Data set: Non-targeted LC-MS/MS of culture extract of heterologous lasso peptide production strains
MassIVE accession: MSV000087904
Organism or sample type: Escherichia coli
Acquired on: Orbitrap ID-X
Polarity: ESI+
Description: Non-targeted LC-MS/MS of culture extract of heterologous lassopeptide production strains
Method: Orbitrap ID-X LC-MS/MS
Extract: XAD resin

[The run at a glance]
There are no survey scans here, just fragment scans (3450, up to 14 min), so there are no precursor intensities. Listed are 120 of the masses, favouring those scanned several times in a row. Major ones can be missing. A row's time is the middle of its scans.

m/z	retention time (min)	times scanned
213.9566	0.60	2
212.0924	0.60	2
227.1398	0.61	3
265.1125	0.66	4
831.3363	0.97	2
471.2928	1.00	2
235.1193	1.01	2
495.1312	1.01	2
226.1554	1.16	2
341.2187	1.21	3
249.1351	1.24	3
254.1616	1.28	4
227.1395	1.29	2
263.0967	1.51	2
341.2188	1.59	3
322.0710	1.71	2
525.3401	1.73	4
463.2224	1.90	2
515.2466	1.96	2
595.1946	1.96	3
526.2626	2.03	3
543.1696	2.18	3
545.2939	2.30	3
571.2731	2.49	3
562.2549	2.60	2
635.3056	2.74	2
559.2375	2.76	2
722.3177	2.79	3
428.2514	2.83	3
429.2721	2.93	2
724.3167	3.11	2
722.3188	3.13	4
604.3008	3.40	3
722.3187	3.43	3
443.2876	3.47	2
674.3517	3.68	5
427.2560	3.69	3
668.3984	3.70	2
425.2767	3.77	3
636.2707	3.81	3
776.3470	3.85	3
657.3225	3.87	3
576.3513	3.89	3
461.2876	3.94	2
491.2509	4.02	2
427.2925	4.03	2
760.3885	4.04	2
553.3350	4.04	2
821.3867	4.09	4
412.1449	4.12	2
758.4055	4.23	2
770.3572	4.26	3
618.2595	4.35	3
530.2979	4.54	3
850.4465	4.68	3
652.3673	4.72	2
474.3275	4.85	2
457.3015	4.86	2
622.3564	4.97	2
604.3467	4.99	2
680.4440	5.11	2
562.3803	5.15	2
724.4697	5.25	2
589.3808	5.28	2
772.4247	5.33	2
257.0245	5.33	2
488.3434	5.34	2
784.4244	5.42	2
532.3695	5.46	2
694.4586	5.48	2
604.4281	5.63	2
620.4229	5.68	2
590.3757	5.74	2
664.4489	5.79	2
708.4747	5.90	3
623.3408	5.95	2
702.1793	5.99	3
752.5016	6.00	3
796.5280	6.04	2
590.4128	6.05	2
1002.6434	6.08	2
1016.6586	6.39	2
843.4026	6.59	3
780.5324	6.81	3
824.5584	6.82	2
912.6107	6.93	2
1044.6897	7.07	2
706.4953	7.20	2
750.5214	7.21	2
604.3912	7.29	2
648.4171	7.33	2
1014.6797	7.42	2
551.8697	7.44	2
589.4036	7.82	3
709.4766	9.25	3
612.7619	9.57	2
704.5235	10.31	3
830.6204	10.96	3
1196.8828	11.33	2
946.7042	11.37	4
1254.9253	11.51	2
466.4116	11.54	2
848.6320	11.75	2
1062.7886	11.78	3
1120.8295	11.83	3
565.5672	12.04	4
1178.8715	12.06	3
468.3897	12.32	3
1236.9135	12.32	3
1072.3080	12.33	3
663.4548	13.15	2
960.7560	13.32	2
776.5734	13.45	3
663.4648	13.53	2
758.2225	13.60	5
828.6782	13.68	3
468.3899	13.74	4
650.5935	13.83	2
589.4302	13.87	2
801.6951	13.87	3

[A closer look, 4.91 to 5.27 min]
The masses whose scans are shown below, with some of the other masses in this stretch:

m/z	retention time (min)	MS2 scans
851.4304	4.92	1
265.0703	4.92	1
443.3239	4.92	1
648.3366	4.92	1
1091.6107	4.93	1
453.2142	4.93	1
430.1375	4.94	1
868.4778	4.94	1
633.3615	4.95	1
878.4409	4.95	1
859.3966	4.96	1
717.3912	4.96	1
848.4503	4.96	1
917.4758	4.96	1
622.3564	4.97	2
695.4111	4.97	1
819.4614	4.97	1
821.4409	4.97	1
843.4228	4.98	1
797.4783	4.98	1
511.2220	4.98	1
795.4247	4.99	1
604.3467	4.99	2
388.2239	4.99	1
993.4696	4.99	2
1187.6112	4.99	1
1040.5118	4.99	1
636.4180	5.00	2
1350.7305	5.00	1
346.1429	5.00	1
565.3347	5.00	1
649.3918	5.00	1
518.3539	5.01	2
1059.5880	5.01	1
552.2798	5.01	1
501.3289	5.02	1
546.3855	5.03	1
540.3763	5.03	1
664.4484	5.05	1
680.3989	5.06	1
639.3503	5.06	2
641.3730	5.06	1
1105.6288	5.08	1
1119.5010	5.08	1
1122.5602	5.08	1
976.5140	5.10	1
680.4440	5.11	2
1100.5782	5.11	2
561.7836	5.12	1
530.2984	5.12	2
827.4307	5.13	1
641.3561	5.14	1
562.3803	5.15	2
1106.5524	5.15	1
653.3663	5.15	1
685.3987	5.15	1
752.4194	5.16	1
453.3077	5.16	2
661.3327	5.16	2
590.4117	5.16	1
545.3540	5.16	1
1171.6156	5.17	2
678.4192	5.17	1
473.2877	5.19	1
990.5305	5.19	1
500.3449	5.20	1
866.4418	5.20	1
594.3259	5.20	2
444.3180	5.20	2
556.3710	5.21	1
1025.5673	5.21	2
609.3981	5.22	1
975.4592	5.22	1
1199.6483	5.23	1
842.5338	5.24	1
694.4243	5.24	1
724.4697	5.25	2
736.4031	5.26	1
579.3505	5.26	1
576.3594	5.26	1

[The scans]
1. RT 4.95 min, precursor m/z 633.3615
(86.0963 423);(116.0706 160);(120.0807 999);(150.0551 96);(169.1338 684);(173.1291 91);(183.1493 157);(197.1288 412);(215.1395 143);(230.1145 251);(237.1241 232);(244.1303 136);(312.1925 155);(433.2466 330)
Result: C31H49N6O8+; most likely C31H48N6O8 as [M+H]+. No structure assigned. Likely class: Polypeptides.
Peaks:
- 86.0963 = C5H12N+
- 116.0706 = C5H10NO2+
- 120.0807 = C8H10N+
- 150.0551 = C8H8NO2+
- 169.1338 = C9H17N2O+
- 173.1291 = C8H17N2O2+
- 183.1493 = C10H19N2O+
- 197.1288 = C10H17N2O2+
- 215.1395 = C10H19N2O3+
- 230.1145 = C9H16N3O4+
- 237.1241 = C12H17N2O3+
- 312.1925 = C15H26N3O4+

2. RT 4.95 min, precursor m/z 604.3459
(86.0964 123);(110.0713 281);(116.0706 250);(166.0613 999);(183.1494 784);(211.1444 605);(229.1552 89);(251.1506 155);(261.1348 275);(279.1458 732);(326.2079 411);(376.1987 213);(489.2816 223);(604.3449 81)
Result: C29H46N7O7+; most likely C29H45N7O7 as [M+H]+. No structure assigned. Likely class: Polypeptides.
Peaks:
- 86.0964 = C5H12N+
- 110.0713 = C5H8N3+
- 116.0706 = C5H10NO2+
- 166.0613 = C7H8N3O2+
- 183.1494 = C10H19N2O+
- 211.1444 = C11H19N2O2+
- 229.1552 = C11H21N2O3+
- 251.1506 = C12H19N4O2+
- 261.1348 = C13H17N4O2+
- 279.1458 = C13H19N4O3+
- 376.1987 = C18H26N5O4+
- 489.2816 = C24H37N6O5+ (loss of C5H9NO2)
- 604.3449 = C29H46N7O7+ (precursor)

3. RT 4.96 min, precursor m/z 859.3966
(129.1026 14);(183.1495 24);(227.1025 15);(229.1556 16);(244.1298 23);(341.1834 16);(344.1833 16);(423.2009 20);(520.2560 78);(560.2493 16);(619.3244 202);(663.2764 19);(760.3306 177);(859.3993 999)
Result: C38H60KN8O12+; most likely C38H60N8O12 as [M+K]+. No structure assigned. This ion alone may not settle the call.
Peaks:
- 129.1026 = C6H13N2O+
- 183.1495 = C10H19N2O+
- 229.1556 = C11H21N2O3+
- 859.3993 = C38H60KN8O12+ (precursor)

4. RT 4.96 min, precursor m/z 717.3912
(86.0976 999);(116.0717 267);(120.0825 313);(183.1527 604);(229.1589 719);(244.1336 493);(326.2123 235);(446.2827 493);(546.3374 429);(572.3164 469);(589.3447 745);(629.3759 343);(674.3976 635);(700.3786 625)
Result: C32H54N8NaO9+; most likely C32H54N8O9 as [M+Na]+. No structure assigned. This ion alone may not settle the call.
Peaks:
- 229.1589 = C16H21O+
- 244.1336 = C15H18NO2+
- 326.2123 = C21H28NO2+
- 572.3164 = C26H43N7NaO6+ (loss of C6H11NO3)

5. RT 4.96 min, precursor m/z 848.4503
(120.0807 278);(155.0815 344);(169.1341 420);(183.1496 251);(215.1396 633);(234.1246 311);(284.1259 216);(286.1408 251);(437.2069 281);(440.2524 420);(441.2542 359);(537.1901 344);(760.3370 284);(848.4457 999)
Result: Fragments with one fitting formula: 169.1341 C9H17N2O+, 155.0815 C7H11N2O2+, 120.0807 C8H10N+. Often a marker: 120.0807 (phenylalanine immonium); isomers are possible. Formula: undetermined. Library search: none.

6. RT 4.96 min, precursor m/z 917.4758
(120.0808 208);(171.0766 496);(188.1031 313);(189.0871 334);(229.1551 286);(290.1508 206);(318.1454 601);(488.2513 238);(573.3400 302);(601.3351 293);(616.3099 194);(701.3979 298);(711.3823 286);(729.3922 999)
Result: Fragments with one fitting formula: 171.0766 C7H11N2O3+, 120.0808 C8H10N+. Often a marker: 120.0808 (phenylalanine immonium); isomers are possible. Formula: undetermined. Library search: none.

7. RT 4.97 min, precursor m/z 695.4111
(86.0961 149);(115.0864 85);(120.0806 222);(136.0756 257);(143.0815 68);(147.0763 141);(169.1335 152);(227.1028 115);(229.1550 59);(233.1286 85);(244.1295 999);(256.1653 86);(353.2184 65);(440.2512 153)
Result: Appears at about the same time as scan 4, and together they fit one molecule, C32H54N8O9, as [M+Na]+ there and [M+H]+ here. So this ion is probably C32H55N8O9+.
Peaks:
- 86.0961 = C5H12N+
- 115.0864 = C5H11N2O+
- 120.0806 = C8H10N+
- 136.0756 = C8H10NO+
- 143.0815 = C6H11N2O2+
- 147.0763 = C5H11N2O3+
- 169.1335 = C9H17N2O+
- 227.1028 = C10H15N2O4+
- 229.1550 = C11H21N2O3+
- 233.1286 = C13H17N2O2+
- 244.1295 = C10H18N3O4+
- 256.1653 = C12H22N3O3+
- 440.2512 = C20H34N5O6+

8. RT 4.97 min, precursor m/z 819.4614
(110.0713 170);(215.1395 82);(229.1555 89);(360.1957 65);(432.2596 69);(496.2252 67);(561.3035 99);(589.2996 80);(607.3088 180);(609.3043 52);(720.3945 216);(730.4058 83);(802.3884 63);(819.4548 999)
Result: C37H64N8NaO11+; most likely C37H64N8O11 as [M+Na]+. No structure assigned. This ion alone may not settle the call.
Peaks:
- 110.0713 = C5H8N3+
- 215.1395 = C10H19N2O3+
- 720.3945 = C34H54N7O10+
- 819.4548 = C37H64N8NaO11+ (precursor)

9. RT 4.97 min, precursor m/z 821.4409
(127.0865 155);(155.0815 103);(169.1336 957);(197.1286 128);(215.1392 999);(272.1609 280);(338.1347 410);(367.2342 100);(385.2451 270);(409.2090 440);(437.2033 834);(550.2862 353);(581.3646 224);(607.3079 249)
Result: Appears at about the same time as scan 3, and the two masses fit one molecule, C38H60N8O12, as [M+K]+ there and [M+H]+ here. So this ion is probably C38H61N8O12+.
Peaks:
- 127.0865 = C6H11N2O+
- 155.0815 = C7H11N2O2+
- 169.1336 = C9H17N2O+
- 197.1286 = C10H17N2O2+
- 215.1392 = C10H19N2O3+
- 607.3079 = C28H43N6O9+
Possible structures for C38H60N8O12 [M+H]+ (probability):
- CC(C)CC(NC(=O)C(NC(=O)C1CCCN1C(=O)C(CCC(=O)O)NC(=O)C1CCC(=O)N1)C(C)C)C(=O)NCC(=O)N1CCCC1C(=O)NC(C(=O)O)C(C)C (in silico) 0.20
- other 0.80

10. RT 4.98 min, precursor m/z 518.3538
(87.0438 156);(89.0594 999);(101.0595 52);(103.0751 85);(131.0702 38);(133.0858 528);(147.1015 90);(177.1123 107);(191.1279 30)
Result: C23H52NO11+; most likely C23H48O11 as [M+NH4]+. No structure assigned.
Peaks:
- 87.0438 = C4H7O2+
- 89.0594 = C4H9O2+
- 101.0595 = C5H9O2+
- 103.0751 = C5H11O2+
- 147.1015 = C7H15O3+
- 177.1123 = C8H17O4+

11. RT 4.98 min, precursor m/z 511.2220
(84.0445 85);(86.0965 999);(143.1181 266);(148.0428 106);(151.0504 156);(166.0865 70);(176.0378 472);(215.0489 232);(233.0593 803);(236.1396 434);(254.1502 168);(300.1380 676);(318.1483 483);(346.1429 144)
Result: Candidate ion formulas, none certain: C24H28FN8O4+, score 0.89; C23H35N4O7S+, score 0.09. If right, neutral C24H27FN8O4, [M+H]+. If C24H28FN8O4+: fragments: 151.0504 C7H7N2O2+, 143.1181 C7H15N2O+, 86.0965 C5H12N+, 84.0445 C4H6NO+. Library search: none.

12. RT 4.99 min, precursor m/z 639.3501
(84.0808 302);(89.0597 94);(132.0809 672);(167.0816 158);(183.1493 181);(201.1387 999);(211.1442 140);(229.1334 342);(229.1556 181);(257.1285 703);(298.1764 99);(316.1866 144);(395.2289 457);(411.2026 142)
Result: C33H47N6O7+; most likely C33H46N6O7 as [M+H]+. No structure assigned.
Peaks:
- 84.0808 = C5H10N+
- 132.0809 = C9H10N+
- 167.0816 = C8H11N2O2+
- 183.1493 = C10H19N2O+
- 201.1387 = C13H17N2+
- 211.1442 = C11H19N2O2+
- 229.1334 = C14H17N2O+
- 229.1556 = C11H21N2O3+
- 257.1285 = C15H17N2O2+
- 298.1764 = C14H24N3O4+
- 316.1866 = C14H26N3O5+
- 395.2289 = C19H31N4O5+
- 411.2026 = C22H27N4O4+

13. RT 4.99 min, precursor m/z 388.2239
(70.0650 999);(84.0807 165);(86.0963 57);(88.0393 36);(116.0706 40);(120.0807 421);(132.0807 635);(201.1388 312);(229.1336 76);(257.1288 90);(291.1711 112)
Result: Best ion formula, uncertain: C21H30N3O4+.
Peaks:
- 70.0650 = C4H8N+
- 84.0807 = C5H10N+
- 86.0963 = C5H12N+
- 116.0706 = C5H10NO2+
- 120.0807 = C8H10N+
- 132.0807 = C9H10N+
- 201.1388 = C13H17N2+ (loss of C8H13NO4)
- 229.1336 = C14H17N2O+ (loss of C7H13NO3)
- 257.1288 = C15H17N2O2+ (loss of C6H13NO2)
- 291.1711 = C16H23N2O3+ (loss of C5H7NO)

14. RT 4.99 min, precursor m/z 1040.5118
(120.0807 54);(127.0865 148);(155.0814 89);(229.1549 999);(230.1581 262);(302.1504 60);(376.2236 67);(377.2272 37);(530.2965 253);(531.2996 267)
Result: Fragments with one fitting formula: 155.0814 C7H11N2O2+, 127.0865 C6H11N2O+, 120.0807 C8H10N+. Formula: undetermined. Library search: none.

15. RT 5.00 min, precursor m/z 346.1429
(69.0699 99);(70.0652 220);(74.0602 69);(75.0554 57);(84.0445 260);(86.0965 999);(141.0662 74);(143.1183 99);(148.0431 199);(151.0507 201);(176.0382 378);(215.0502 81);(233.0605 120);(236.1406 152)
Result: Fragments with one fitting formula: 143.1183 C7H15N2O+, 141.0662 C6H9N2O2+, 86.0965 C5H12N+, 84.0445 C4H6NO+, 75.0554 C2H7N2O+, 74.0602 C3H8NO+, 70.0652 C4H8N+, 69.0699 C5H9+. Often a marker: 86.0965 (leucine or isoleucine immonium), 84.0445 (glutamate or glutamine fragment), 70.0652 (proline immonium); isomers are possible. Formula: undetermined. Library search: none.

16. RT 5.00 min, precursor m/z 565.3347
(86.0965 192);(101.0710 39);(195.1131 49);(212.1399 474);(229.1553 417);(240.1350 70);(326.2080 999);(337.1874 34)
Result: C27H45N6O7+; most likely C27H44N6O7 as [M+H]+. No structure assigned.
Peaks:
- 86.0965 = C5H12N+
- 195.1131 = C10H15N2O2+
- 212.1399 = C10H18N3O2+
- 229.1553 = C11H21N2O3+
- 240.1350 = C11H18N3O3+
- 326.2080 = C16H28N3O4+

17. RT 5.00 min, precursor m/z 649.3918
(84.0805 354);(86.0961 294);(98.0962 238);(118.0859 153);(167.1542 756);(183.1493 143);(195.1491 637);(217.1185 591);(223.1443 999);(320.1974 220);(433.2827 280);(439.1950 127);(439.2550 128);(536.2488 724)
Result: Fragments with one fitting formula: 167.1542 C10H19N2+, 118.0859 C5H12NO2+, 98.0962 C6H12N+, 86.0961 C5H12N+, 84.0805 C5H10N+. Often a marker: 86.0961 (leucine or isoleucine immonium), 84.0805 (lysine or pipecolate immonium); isomers are possible. Formula: undetermined. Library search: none.

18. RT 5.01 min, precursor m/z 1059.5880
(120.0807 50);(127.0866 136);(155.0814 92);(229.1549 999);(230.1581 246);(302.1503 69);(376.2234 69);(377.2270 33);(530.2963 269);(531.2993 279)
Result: Ion formula C54H79N10O12+; adduct and structure open.
Peaks:
- 120.0807 = C8H10N+
- 127.0866 = C6H11N2O+
- 155.0814 = C7H11N2O2+
- 229.1549 = C11H21N2O3+
- 302.1503 = C16H20N3O3+

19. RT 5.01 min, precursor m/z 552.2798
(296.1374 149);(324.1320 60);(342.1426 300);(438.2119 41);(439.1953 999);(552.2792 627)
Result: [M+Na]+ of C27H39N5O6; a weak lead is CC(C)CC(NC(=O)C1CCCN1C(=O)C(Cc1ccccc1)NC(=O)C1CCCN1C(=O)CN)C(=O)O or something close to it. Likely class: Polypeptides.
Peaks:
- 296.1374 = C15H19N3NaO2+
- 324.1320 = C16H19N3NaO3+
- 342.1426 = C16H21N3NaO4+
- 439.1953 = C21H28N4NaO5+ (loss of C6H11NO)
- 552.2792 = C27H39N5NaO6+ (precursor)

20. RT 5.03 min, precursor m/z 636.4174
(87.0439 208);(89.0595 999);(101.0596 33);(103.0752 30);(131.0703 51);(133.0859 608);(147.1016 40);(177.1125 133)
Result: C28H62NO14+; most likely C28H58O14 as [M+NH4]+. No structure assigned.
Peaks:
- 87.0439 = C4H7O2+
- 89.0595 = C4H9O2+
- 131.0703 = C6H11O3+
- 147.1016 = C7H15O3+
- 177.1125 = C8H17O4+
Possible structures for C28H58O14 [M+NH4]+ (probability):
- CCOCCOCCOCCOCCOCCOCCOCCOCCOCCOCCOCCOCCOCCO 0.19
- OCCOCCOCCOCCOCCOCCOCCCCOCCOCCOCCOCCOCCOCCO (in silico) 0.13
- other 0.68

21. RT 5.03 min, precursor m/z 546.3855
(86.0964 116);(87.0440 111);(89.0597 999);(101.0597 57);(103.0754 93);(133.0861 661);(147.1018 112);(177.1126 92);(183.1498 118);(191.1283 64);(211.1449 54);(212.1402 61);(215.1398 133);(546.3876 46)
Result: C25H56NO11+; most likely C25H52O11 as [M+NH4]+. No structure assigned.
Peaks:
- 87.0440 = C4H7O2+
- 89.0597 = C4H9O2+
- 101.0597 = C5H9O2+
- 103.0754 = C5H11O2+
- 147.1018 = C7H15O3+
- 177.1126 = C8H17O4+
- 191.1283 = C9H19O4+
- 546.3876 = C25H56NO11+ (precursor)
Possible structures for C25H52O11 [M+NH4]+ (probability):
- CC(CO)OCC(C)OCC(C)OCC(C)OCC(C)OCCOCCOCCOCCOCCO (in silico) 0.11
- CC(O)COC(C)COC(C)COC(C)COC(C)COCCOCCOCCOCCOCCO (in silico) 0.05
- other 0.84

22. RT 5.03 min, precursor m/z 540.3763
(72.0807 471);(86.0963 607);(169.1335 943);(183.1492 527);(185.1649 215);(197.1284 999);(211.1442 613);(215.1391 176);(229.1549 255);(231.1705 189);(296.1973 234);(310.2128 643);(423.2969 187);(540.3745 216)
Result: C27H50N5O6+; most likely C27H49N5O6 as [M+H]+. No structure assigned. Likely class: Polypeptides.
Peaks:
- 72.0807 = C4H10N+
- 86.0963 = C5H12N+
- 169.1335 = C9H17N2O+
- 183.1492 = C10H19N2O+
- 185.1649 = C10H21N2O+
- 197.1284 = C10H17N2O2+
- 211.1442 = C11H19N2O2+
- 215.1391 = C10H19N2O3+
- 229.1549 = C11H21N2O3+
- 231.1705 = C11H23N2O3+
- 296.1973 = C15H26N3O3+
- 310.2128 = C16H28N3O3+
- 423.2969 = C22H39N4O4+ (loss of C5H11NO2)
- 540.3745 = C27H50N5O6+ (precursor)

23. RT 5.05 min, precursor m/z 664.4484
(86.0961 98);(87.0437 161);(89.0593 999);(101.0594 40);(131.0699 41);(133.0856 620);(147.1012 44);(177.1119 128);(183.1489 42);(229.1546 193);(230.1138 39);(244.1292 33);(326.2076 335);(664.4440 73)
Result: Best ion formula, uncertain: C30H66NO14+.
Peaks:
- 87.0437 = C4H7O2+
- 89.0593 = C4H9O2+
- 131.0699 = C6H11O3+
- 147.1012 = C7H15O3+
- 177.1119 = C8H17O4+
- 326.2076 = C18H30O5+•
- 664.4440 = C30H66NO14+ (precursor)

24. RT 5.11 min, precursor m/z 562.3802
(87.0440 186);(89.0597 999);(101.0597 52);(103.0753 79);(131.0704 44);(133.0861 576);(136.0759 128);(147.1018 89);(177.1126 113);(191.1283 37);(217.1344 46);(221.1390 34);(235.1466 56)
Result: C25H56NO12+; most likely C25H52O12 as [M+NH4]+. No structure assigned.
Peaks:
- 87.0440 = C4H7O2+
- 89.0597 = C4H9O2+
- 101.0597 = C5H9O2+
- 103.0753 = C5H11O2+
- 131.0704 = C6H11O3+
- 147.1018 = C7H15O3+
- 177.1126 = C8H17O4+
Possible structures for C25H52O12 [M+NH4]+ (probability):
- CC(C)OCCOCCOCCOCCOCCOCCOCCOCCOCCOCCOCCO 0.06
- CCOCCOCCOCCOCCOCCOCCOCCOCCOCCOCCOCCOC 0.05
- CC(COCCOCCOCCOCCOCCO)OCC(C)OCC(C)OCCOCCOCCO (in silico) 0.04
- other 0.85

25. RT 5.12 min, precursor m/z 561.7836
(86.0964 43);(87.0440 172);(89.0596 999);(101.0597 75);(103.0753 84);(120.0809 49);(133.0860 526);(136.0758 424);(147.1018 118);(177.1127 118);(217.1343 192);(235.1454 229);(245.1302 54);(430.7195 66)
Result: Fragments with one fitting formula: 147.1018 C7H15O3+, 136.0758 C8H10NO+, 103.0753 C5H11O2+, 101.0597 C5H9O2+, 89.0596 C4H9O2+, 87.0440 C4H7O2+. Often a marker: 136.0758 (tyrosine immonium), 89.0596 (polyethylene glycol unit); isomers are possible. Formula: undetermined. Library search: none.

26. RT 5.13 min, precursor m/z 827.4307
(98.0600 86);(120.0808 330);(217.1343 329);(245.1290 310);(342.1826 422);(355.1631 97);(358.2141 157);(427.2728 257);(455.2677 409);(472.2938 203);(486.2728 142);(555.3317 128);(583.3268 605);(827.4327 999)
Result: C40H59N8O11+; most likely C40H58N8O11 as [M+H]+. No structure assigned.
Peaks:
- 98.0600 = C5H8NO+
- 120.0808 = C8H10N+
- 217.1343 = C13H17N2O+
- 245.1290 = C14H17N2O2+
- 355.1631 = C16H19N8O2+
- 827.4327 = C40H59N8O11+ (precursor)

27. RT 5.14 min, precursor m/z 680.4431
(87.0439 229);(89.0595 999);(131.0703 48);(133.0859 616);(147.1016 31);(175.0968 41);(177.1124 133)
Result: [M+NH4]+ of C30H62O15; a weak lead is OCCOCCOCCOCCOCCOCCOCCCCOCCOCCOCCOCCOCCOCCOCCO or something close to it.
Peaks:
- 87.0439 = C4H7O2+
- 89.0595 = C4H9O2+
- 131.0703 = C6H11O3+
- 175.0968 = C8H15O4+
- 177.1124 = C8H17O4+

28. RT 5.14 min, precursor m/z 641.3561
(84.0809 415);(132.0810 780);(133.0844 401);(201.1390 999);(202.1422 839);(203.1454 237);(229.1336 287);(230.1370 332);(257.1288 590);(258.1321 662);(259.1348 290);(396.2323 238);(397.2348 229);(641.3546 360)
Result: Fragments with one fitting formula: 132.0810 C9H10N+, 84.0809 C5H10N+. Often a marker: 84.0809 (lysine or pipecolate immonium); isomers are possible. Formula: undetermined. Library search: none.

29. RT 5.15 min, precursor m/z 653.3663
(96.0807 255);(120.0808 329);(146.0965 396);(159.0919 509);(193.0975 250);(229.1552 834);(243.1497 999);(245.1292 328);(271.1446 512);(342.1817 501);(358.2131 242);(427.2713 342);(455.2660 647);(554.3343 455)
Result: Fragments with one fitting formula: 159.0919 C10H11N2+, 146.0965 C10H12N+, 120.0808 C8H10N+, 96.0807 C6H10N+. Often a marker: 159.0919 (tryptophan immonium), 120.0808 (phenylalanine immonium); isomers are possible. Candidate ion formulas, none certain: C33H53N2O11+, score 0.18. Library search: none.

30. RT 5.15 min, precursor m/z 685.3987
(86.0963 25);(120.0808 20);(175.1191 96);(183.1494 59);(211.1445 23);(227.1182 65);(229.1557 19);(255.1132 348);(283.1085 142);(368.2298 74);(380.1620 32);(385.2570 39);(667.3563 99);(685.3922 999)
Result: Comes out with scan 27, and together they fit one molecule, C30H62O15, as [M+NH4]+ there and [M+Na]+ here. From this scan alone: Fragments with one fitting formula: 120.0808 C8H10N+, 86.0963 C5H12N+. Formula: undetermined. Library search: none.

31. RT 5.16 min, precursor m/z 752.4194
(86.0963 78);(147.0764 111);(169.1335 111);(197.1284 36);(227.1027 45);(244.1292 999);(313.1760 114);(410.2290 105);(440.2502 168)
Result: Fragments with one fitting formula: 169.1335 C9H17N2O+, 147.0764 C5H11N2O3+, 86.0963 C5H12N+. Formula: undetermined. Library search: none.

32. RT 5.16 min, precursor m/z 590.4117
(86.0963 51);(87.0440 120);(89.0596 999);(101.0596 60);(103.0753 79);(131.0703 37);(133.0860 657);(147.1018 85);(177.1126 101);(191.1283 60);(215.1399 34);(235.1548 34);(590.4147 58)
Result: C27H60NO12+; most likely C27H56O12 as [M+NH4]+. No structure assigned.
Peaks:
- 87.0440 = C4H7O2+
- 89.0596 = C4H9O2+
- 101.0596 = C5H9O2+
- 103.0753 = C5H11O2+
- 147.1018 = C7H15O3+
- 177.1126 = C8H17O4+
- 191.1283 = C9H19O4+
- 590.4147 = C27H60NO12+ (precursor)

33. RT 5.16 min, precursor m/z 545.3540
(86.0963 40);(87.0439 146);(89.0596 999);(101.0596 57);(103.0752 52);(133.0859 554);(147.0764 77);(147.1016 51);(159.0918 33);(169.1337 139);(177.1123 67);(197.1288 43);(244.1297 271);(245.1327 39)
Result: Comes out with scan 24, and together they fit one molecule, C25H52O12, as [M+NH4]+ there and [M+H]+ here. So this ion is probably C25H53O12+.
Peaks:
- 87.0439 = C4H7O2+
- 89.0596 = C4H9O2+
- 101.0596 = C5H9O2+
- 103.0752 = C5H11O2+
- 147.1016 = C7H15O3+
- 177.1123 = C8H17O4+

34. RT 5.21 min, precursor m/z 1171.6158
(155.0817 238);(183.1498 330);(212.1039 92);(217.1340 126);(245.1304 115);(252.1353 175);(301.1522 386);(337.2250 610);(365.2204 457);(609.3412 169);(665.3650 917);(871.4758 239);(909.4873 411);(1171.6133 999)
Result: Fragments with one fitting formula: 155.0817 C7H11N2O2+. Formula: undetermined. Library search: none.

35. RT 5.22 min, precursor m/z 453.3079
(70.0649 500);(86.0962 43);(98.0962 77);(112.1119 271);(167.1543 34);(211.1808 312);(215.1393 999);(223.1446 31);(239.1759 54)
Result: Ion formula C23H41N4O5+; adduct and structure open.
Peaks:
- 70.0649 = C4H8N+
- 86.0962 = C5H12N+
- 98.0962 = C6H12N+
- 112.1119 = C7H14N+
- 211.1808 = C12H23N2O+
- 215.1393 = C10H19N2O3+
- 239.1759 = C13H23N2O2+

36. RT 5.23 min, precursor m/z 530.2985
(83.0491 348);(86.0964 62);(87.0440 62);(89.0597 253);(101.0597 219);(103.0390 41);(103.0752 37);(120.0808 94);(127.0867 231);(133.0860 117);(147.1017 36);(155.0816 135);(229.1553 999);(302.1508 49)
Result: [M+H]+ of C27H39N5O6; a weak lead is CCC(C)C(NC(=O)C1CCCN1C(=O)C(Cc1ccccc1)NC(=O)C1CCCN1C(=O)CN)C(=O)O or something close to it.
Peaks:
- 83.0491 = C5H7O+
- 86.0964 = C5H12N+
- 87.0440 = C4H7O2+
- 101.0597 = C5H9O2+
- 103.0390 = C4H7O3+
- 120.0808 = C8H10N+
- 127.0867 = C6H11N2O+
- 155.0816 = C7H11N2O2+
- 229.1553 = C11H21N2O3+
- 302.1508 = C16H20N3O3+

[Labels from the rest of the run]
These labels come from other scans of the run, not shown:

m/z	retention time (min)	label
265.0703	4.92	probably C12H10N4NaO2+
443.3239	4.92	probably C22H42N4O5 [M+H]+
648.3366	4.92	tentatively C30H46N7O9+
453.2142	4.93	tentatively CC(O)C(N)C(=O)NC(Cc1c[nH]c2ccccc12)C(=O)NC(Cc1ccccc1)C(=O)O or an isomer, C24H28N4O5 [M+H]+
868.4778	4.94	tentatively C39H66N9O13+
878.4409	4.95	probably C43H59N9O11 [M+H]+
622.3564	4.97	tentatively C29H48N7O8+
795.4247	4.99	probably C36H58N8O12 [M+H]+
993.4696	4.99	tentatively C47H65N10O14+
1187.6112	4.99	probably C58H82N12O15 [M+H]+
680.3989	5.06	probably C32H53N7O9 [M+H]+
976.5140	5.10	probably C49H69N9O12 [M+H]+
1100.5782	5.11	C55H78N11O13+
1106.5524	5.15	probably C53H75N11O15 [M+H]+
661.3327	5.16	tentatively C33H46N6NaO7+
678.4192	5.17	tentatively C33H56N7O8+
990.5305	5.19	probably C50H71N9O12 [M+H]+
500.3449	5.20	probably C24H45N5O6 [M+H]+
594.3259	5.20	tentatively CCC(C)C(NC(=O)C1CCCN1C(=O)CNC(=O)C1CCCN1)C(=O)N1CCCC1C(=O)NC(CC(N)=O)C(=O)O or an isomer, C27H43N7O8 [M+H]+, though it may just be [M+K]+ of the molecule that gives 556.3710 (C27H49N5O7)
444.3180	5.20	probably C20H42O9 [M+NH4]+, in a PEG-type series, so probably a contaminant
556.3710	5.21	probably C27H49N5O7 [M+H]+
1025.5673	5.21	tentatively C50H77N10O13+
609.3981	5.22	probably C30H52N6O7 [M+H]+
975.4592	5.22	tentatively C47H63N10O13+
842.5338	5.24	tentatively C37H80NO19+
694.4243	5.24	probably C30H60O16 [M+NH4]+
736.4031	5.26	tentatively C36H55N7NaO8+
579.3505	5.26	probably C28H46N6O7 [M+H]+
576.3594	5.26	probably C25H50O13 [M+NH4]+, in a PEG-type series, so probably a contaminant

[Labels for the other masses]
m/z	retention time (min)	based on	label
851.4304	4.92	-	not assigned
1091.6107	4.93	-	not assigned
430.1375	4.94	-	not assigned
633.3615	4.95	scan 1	probably C31H48N6O8 [M+H]+
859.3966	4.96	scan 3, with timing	probably [M+K]+ of the molecule that gives 821.4409 (C38H60N8O12)
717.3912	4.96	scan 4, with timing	probably [M+Na]+ of the molecule that gives 695.4111 (C32H54N8O9)
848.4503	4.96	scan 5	not assigned
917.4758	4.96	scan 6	not assigned
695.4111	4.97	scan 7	probably C32H54N8O9 [M+H]+
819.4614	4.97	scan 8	probably C37H64N8O11 [M+Na]+
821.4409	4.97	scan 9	probably C38H60N8O12 [M+H]+
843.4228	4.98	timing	probably [M+Na]+ of the molecule that gives 821.4409 (C38H60N8O12)
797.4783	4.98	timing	probably [M+H]+ of the molecule that gives 819.4614 (C37H64N8O11)
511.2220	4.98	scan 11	not assigned
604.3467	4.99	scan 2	probably C29H45N7O7 [M+H]+
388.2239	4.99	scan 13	tentatively C21H30N3O4+
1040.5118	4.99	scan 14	not assigned
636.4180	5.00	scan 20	probably C28H58O14 [M+NH4]+, in a PEG-type series, so probably a contaminant
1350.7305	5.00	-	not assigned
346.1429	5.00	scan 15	not assigned
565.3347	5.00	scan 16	probably C27H44N6O7 [M+H]+
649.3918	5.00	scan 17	not assigned
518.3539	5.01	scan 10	probably C23H48O11 [M+NH4]+, in a PEG-type series, so probably a contaminant
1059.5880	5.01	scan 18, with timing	probably [2M+H]+ of the molecule that gives 552.2798 (C27H39N5O6)
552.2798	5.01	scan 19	tentatively CC(C)CC(NC(=O)C1CCCN1C(=O)C(Cc1ccccc1)NC(=O)C1CCCN1C(=O)CN)C(=O)O or an isomer, C27H39N5O6 [M+Na]+
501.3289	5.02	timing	probably [M+H]+ of the molecule that gives 518.3539 (C23H48O11), in a PEG-type series, so probably a contaminant
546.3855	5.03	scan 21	probably C25H52O11 [M+NH4]+
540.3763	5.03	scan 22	probably C27H49N5O6 [M+H]+
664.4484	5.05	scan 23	tentatively C30H66NO14+
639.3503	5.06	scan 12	probably C33H46N6O7 [M+H]+
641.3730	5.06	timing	probably [M+Na]+ of the molecule that gives 636.4180 (C28H58O14), in a PEG-type series, so probably a contaminant
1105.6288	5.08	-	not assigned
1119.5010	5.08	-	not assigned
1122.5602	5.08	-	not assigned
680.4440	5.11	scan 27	tentatively OCCOCCOCCOCCOCCOCCOCCCCOCCOCCOCCOCCOCCOCCOCCO or an isomer, C30H62O15 [M+NH4]+, usually a lab contaminant
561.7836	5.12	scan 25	not assigned
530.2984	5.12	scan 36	tentatively CCC(C)C(NC(=O)C1CCCN1C(=O)C(Cc1ccccc1)NC(=O)C1CCCN1C(=O)CN)C(=O)O or an isomer, C27H39N5O6 [M+H]+
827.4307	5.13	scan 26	probably C40H58N8O11 [M+H]+
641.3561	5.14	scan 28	not assigned
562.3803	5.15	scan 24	probably C25H52O12 [M+NH4]+, in a PEG-type series, so probably a contaminant
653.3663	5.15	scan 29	not assigned
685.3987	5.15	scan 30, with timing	probably [M+Na]+ of the molecule that gives 680.4440 (C30H62O15), usually a lab contaminant
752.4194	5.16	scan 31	not assigned
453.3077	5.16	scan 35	C23H41N4O5+
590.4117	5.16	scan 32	probably C27H56O12 [M+NH4]+
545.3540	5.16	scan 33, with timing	probably [M+H]+ of the molecule that gives 562.3803 (C25H52O12), in a PEG-type series, so probably a contaminant
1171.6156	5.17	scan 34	not assigned
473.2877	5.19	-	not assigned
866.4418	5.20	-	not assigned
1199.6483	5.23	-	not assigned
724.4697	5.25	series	likely a PEG-type polymer or detergent, one of a series with steps of C2H4O

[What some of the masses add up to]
- At 4.97 min, 2 masses probably come from one molecule, C32H54N8O9: 695.4111 [M+H]+ and 717.3912 [M+Na]+.
- At 4.97 min, 2 masses probably come from one molecule, C37H64N8O11: 819.4614 [M+Na]+ and 797.4783 [M+H]+.
- At 4.97 min, 3 masses probably come from one molecule, C38H60N8O12: 821.4409 [M+H]+, 843.4228 [M+Na]+ and 859.3966 [M+K]+.
- At 5.00 min, 2 masses probably come from one molecule, C28H58O14, in a PEG-type series, so probably a contaminant: 636.4180 [M+NH4]+ and 641.3730 [M+Na]+.
- At 5.01 min, 2 masses probably come from one molecule, C23H48O11, in a PEG-type series, so probably a contaminant: 518.3539 [M+NH4]+ and 501.3289 [M+H]+.
- At 5.01 min, 2 masses probably come from one molecule, tentatively CC(C)CC(NC(=O)C1CCCN1C(=O)C(Cc1ccccc1)NC(=O)C1CCCN1C(=O)CN)C(=O)O or an isomer (C27H39N5O6): 552.2798 [M+Na]+ and 1059.5880 [2M+H]+.
- At 5.11 min, 2 masses probably come from one molecule, tentatively OCCOCCOCCOCCOCCOCCOCCCCOCCOCCOCCOCCOCCOCCOCCO or an isomer (C30H62O15), usually a lab contaminant: 680.4440 [M+NH4]+ and 685.3987 [M+Na]+.
- At 5.15 min, 2 masses probably come from one molecule, C25H52O12, in a PEG-type series, so probably a contaminant: 562.3803 [M+NH4]+ and 545.3540 [M+H]+.